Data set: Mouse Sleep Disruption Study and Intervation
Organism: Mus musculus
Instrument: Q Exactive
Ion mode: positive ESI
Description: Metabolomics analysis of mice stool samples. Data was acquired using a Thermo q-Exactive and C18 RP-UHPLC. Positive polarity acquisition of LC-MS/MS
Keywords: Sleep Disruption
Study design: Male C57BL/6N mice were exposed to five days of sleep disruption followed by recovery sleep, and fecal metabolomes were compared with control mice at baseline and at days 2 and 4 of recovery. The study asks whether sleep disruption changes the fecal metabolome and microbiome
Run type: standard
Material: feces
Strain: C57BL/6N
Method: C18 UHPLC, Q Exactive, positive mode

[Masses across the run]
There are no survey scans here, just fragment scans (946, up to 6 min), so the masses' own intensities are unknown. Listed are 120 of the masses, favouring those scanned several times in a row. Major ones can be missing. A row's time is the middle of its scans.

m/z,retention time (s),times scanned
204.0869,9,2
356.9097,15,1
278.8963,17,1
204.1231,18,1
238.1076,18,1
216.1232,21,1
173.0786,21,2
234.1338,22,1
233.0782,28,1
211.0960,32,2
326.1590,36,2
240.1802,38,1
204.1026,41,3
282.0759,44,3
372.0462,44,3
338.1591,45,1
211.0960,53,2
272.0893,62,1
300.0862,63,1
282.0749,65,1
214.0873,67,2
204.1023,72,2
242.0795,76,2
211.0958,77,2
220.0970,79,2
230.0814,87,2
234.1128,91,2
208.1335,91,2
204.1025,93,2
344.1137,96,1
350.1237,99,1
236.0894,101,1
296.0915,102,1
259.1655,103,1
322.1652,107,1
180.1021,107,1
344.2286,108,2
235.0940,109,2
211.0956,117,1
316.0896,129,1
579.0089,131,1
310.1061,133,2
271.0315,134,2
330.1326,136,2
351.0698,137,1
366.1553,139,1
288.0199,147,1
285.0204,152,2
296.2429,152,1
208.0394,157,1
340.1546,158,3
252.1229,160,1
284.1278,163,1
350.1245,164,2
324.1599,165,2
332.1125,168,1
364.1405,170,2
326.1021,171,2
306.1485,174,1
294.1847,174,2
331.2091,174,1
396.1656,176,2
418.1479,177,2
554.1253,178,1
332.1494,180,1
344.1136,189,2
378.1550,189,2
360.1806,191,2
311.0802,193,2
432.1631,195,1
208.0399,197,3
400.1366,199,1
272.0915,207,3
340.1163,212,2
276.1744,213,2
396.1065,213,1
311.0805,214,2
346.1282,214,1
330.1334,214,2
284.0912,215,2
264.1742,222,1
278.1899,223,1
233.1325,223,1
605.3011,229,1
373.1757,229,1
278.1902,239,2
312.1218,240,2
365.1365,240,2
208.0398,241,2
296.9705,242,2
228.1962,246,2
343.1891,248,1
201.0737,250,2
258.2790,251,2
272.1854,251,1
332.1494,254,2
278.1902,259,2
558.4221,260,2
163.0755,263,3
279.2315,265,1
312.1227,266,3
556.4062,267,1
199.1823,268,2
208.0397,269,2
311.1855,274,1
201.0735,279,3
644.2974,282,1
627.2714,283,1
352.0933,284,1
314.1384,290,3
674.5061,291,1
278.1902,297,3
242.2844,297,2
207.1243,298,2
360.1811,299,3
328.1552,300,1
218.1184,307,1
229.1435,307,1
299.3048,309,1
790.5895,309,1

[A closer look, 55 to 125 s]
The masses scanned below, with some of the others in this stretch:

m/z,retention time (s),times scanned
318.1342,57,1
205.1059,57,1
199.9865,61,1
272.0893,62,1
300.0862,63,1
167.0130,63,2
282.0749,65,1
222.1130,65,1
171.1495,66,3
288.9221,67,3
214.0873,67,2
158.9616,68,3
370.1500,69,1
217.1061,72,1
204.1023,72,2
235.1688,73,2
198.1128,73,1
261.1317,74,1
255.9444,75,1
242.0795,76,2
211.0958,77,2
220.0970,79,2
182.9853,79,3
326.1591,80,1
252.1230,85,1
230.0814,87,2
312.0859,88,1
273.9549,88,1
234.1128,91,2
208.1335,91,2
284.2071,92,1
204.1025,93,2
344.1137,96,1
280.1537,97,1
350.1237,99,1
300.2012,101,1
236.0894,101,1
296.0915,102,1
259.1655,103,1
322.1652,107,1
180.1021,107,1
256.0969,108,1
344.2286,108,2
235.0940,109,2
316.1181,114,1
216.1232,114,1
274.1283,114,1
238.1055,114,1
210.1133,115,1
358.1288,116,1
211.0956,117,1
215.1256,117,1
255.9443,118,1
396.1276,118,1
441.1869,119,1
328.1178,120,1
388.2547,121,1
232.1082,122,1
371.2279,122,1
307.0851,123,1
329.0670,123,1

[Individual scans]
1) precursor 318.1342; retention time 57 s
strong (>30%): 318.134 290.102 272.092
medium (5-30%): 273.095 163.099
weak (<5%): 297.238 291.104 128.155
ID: Precursor loses C2H4 to 290.102, C2H6O to 272.092. Likely formula C17H19NO5 ([M+H]+, ion C17H20NO5+). (p = 0.87)

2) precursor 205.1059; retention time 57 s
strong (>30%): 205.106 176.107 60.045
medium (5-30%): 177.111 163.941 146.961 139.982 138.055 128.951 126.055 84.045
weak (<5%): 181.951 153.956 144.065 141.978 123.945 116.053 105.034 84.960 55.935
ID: Tentative composition C12H14NO2+. What was isolated is the M+1 isotope of that ion. (p = 0.57)

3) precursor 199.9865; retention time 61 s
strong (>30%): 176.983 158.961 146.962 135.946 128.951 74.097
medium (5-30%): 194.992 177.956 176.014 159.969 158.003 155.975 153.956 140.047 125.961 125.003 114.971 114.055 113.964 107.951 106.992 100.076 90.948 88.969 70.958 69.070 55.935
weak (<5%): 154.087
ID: Likely inorganic or metal-containing ion. (p = 0.80)

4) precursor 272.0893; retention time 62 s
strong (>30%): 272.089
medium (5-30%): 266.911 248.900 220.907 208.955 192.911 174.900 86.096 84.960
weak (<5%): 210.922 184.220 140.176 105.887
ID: Likely inorganic or metal-containing ion. (p = 0.80)

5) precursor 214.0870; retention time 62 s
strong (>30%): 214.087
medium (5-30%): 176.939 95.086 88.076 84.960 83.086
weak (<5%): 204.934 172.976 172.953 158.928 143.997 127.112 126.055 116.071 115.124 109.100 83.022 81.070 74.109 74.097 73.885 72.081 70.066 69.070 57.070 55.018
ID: Low-mass fragments fit 88.076 C4H10NO+, 81.070 C6H9+, 74.097 C4H12N+, 72.081 C4H10N+, 57.070 C4H9+. No confident formula. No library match.

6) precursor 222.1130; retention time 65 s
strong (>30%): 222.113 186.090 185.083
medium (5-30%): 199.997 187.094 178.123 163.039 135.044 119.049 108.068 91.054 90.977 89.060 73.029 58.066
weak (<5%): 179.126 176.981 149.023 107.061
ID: Precursor loses CO2 to 178.123. Tentative composition C12H16NO3+. (p = 0.84).
Ranked candidates for C12H16NO3 [M]+:
C[N+](C)(C)CC(=O)c1ccc(C(=O)O)cc1 (in silico) 0.12
C[N+](C)(C)C(C(=O)O)C(=O)c1ccccc1 (in silico) 0.08
something else 0.80

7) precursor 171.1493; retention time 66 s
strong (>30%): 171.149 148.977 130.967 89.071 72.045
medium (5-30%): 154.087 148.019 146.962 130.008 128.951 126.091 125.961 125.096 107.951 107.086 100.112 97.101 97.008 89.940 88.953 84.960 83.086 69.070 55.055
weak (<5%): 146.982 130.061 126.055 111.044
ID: Tentative composition C9H19N2O+. Much of the strong signal is not assigned to this ion.

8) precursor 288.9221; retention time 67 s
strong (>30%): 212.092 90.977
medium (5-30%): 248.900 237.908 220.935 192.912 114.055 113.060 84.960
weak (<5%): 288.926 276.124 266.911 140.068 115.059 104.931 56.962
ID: Likely inorganic or metal-containing ion. (p = 0.80)

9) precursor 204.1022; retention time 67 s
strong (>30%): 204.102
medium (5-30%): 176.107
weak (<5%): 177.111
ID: Precursor loses CO to 176.107. Tentative composition C12H14NO2+. (p = 0.87)

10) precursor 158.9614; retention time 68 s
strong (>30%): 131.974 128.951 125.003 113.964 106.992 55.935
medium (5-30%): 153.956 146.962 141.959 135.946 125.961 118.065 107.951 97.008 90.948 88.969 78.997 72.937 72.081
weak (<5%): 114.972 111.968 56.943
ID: Likely salt cluster ion. (p = 0.80)

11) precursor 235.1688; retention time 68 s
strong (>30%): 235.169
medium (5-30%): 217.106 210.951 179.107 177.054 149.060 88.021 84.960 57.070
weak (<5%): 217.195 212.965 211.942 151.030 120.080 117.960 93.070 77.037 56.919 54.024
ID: Precursor loses C4H8 to 179.107. Low-mass fragments fit 93.070 C7H9+, 57.070 C4H9+. No confident formula. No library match.

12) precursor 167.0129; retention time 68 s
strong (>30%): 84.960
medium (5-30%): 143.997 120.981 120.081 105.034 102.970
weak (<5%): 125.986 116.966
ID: Likely inorganic or metal-containing ion. (p = 0.80)

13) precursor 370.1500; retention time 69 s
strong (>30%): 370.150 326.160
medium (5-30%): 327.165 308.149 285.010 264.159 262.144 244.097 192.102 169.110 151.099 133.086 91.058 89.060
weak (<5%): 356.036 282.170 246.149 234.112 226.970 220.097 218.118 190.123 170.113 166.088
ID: Precursor loses CO2 to 326.160. Low-mass fragments fit 89.060 C4H9O2+. Candidate ion formulas, none certain: C17H24NO8+ 0.25. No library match.

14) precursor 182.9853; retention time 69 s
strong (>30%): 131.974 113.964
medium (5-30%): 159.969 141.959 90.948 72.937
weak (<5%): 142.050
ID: Likely inorganic or metal-containing ion. (p = 0.80)

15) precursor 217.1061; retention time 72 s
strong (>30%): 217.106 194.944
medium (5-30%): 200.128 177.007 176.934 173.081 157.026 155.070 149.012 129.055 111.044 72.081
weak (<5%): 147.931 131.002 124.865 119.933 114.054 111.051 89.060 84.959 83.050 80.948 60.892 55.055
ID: Tentative composition C10H17O5+. A better scan would help confirm this.

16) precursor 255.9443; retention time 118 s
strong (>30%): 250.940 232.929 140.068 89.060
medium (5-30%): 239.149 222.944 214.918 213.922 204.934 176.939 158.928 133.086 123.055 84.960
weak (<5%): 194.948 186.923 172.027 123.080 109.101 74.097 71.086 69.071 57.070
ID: Likely inorganic or metal-containing ion. (p = 0.80)

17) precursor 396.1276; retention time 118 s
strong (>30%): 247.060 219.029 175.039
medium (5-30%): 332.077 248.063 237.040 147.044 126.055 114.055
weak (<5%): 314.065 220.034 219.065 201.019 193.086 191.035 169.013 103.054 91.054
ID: Low-mass fragments fit 114.055 C5H8NO2+. Candidate ion formulas, none certain: C18H22NO9+ 0.54. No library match.

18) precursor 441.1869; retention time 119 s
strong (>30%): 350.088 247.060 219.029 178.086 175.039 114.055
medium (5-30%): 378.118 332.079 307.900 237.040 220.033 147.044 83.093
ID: Low-mass fragments fit 114.055 C5H8NO2+. No confident formula. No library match.

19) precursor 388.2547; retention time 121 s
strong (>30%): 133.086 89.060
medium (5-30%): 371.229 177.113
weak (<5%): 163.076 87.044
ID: Precursor loses NH3 to 371.229. Likely Octaethylene glycol, OCCOCCOCCOCCOCCOCCOCCOCCO (C16H34O9, [M+NH4]+). (p = 0.90). Likely class: Organooxygen compounds.
Ranked candidates for C16H34O9 [M+NH4]+:
Octaethylene glycol, OCCOCCOCCOCCOCCOCCOCCOCCO 0.90
something else 0.10

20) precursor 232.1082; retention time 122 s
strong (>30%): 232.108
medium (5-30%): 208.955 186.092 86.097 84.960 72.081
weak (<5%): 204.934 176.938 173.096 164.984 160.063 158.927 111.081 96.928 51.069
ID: Likely inorganic or metal-containing ion. A better scan would help confirm this. (p = 0.78)

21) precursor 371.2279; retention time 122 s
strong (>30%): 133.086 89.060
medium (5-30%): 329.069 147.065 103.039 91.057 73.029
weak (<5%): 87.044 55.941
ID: Appears at about the same time as scan 19, and the two masses fit one molecule, C16H34O9, as [M+NH4]+ there and [M+H]+ here. Likely Octaethylene glycol, OCCOCCOCCOCCOCCOCCOCCOCCO (C16H34O9, [M+H]+). (p = 0.87). Likely class: Organooxygen compounds.
Ranked candidates for C16H34O9 [M+H]+:
Octaethylene glycol, OCCOCCOCCOCCOCCOCCOCCOCCO 0.87
something else 0.13

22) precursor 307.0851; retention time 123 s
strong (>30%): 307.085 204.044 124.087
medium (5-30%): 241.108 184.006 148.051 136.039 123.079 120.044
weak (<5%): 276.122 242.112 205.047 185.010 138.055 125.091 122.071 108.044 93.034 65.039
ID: Likely Cc1cc(C)nc(NS(=O)(=O)c2ccc(NC=O)cc2)n1 (C13H14N4O3S, [M+H]+). (p = 0.73). Likely class: Benzene and substituted derivatives.
Ranked candidates for C13H14N4O3S [M+H]+:
Cc1cc(C)nc(NS(=O)(=O)c2ccc(NC=O)cc2)n1 0.73
something else 0.27

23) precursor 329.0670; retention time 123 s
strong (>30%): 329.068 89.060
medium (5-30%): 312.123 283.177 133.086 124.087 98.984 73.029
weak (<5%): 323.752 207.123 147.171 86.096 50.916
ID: Appears at about the same time as scan 22, and the two masses fit one molecule, C13H14N4O3S, as [M+H]+ there and [M+Na]+ here. Tentatively Cc1cc(C)nc(NS(=O)(=O)c2ccc(NC=O)cc2)n1 (C13H14N4O3S, [M+Na]+). (p = 0.68) Likely class: Benzene and substituted derivatives. This ion alone may not settle the call.

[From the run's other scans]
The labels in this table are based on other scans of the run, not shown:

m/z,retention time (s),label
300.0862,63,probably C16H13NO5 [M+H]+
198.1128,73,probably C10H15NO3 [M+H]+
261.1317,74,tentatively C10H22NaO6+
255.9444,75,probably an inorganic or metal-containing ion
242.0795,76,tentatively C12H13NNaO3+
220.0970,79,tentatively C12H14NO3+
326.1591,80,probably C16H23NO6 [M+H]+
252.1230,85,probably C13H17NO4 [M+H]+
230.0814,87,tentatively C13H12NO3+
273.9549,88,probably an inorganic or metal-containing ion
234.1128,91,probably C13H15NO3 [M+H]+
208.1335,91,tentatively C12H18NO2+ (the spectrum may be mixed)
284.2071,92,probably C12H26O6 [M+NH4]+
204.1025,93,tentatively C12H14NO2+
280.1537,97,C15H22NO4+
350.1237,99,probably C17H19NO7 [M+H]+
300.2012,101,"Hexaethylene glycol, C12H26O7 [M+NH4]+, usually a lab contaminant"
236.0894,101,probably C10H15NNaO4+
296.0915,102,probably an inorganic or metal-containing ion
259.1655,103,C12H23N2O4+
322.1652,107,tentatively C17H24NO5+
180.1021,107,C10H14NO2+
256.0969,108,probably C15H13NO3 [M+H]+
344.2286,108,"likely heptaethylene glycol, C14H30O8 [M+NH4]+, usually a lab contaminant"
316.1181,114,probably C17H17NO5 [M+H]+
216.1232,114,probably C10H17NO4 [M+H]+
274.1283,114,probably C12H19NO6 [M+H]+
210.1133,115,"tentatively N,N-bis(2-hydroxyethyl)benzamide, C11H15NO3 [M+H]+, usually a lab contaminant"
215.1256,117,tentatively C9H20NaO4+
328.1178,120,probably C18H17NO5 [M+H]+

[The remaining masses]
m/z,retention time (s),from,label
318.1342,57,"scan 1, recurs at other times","probably C17H19NO5 [M+H]+ (perhaps background, or a peak's tail)"
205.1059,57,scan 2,perhaps an isotope peak of C12H14NO2+
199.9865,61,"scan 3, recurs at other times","probably an inorganic or metal-containing ion (perhaps background, or a peak's tail)"
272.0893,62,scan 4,probably an inorganic or metal-containing ion
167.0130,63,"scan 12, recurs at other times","probably an inorganic or metal-containing ion (perhaps background, or a peak's tail)"
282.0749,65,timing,probably [M+H-H2O]+ of the molecule that gives 300.0862 (C16H13NO5)
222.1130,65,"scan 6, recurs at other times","tentatively C12H16NO3+ (perhaps background, or a peak's tail)"
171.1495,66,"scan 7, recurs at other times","tentatively C9H19N2O+ (the spectrum may be mixed) (perhaps background, or a peak's tail)"
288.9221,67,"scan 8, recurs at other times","probably an inorganic or metal-containing ion (perhaps background, or a peak's tail)"
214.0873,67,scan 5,unassigned
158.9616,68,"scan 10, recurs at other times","probably a salt cluster ion (perhaps background, or a peak's tail)"
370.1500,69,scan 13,unassigned
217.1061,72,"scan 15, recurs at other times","tentatively C10H17O5+ (perhaps background, or a peak's tail)"
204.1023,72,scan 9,tentatively C12H14NO2+
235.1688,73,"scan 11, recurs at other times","unassigned (perhaps background, or a peak's tail)"
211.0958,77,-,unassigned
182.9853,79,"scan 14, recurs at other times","probably an inorganic or metal-containing ion (perhaps background, or a peak's tail)"
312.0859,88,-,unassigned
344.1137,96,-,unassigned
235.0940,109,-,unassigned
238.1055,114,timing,probably [M+Na]+ of the molecule that gives 216.1232 (C10H17NO4)
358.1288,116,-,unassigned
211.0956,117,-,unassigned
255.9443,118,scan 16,probably an inorganic or metal-containing ion
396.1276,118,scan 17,unassigned
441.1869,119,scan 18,unassigned
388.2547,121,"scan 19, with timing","probably [M+NH4]+ of the molecule that gives 371.2279 (likely Octaethylene glycol), usually a lab contaminant"
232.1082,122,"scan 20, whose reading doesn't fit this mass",unassigned
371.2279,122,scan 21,"likely Octaethylene glycol, C16H34O9 [M+H]+, usually a lab contaminant"
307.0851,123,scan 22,"likely Cc1cc(C)nc(NS(=O)(=O)c2ccc(NC=O)cc2)n1, C13H14N4O3S [M+H]+"
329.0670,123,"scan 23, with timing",probably [M+Na]+ of the molecule that gives 307.0851 (likely Cc1cc(C)nc(NS(=O)(=O)c2ccc(NC=O)cc2)n1)

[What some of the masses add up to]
- At 63 s, 2 masses probably come from one molecule, C16H13NO5: 300.0862 [M+H]+ and 282.0749 [M+H-H2O]+.
- At 114 s, 2 masses probably come from one molecule, C10H17NO4: 216.1232 [M+H]+ and 238.1055 [M+Na]+.
- At 122 s, 2 masses probably come from one molecule, likely Octaethylene glycol (C16H34O9), usually a lab contaminant: 371.2279 [M+H]+ and 388.2547 [M+NH4]+.
- At 123 s, 2 masses probably come from one molecule, likely Cc1cc(C)nc(NS(=O)(=O)c2ccc(NC=O)cc2)n1 (C13H14N4O3S): 307.0851 [M+H]+ and 329.0670 [M+Na]+.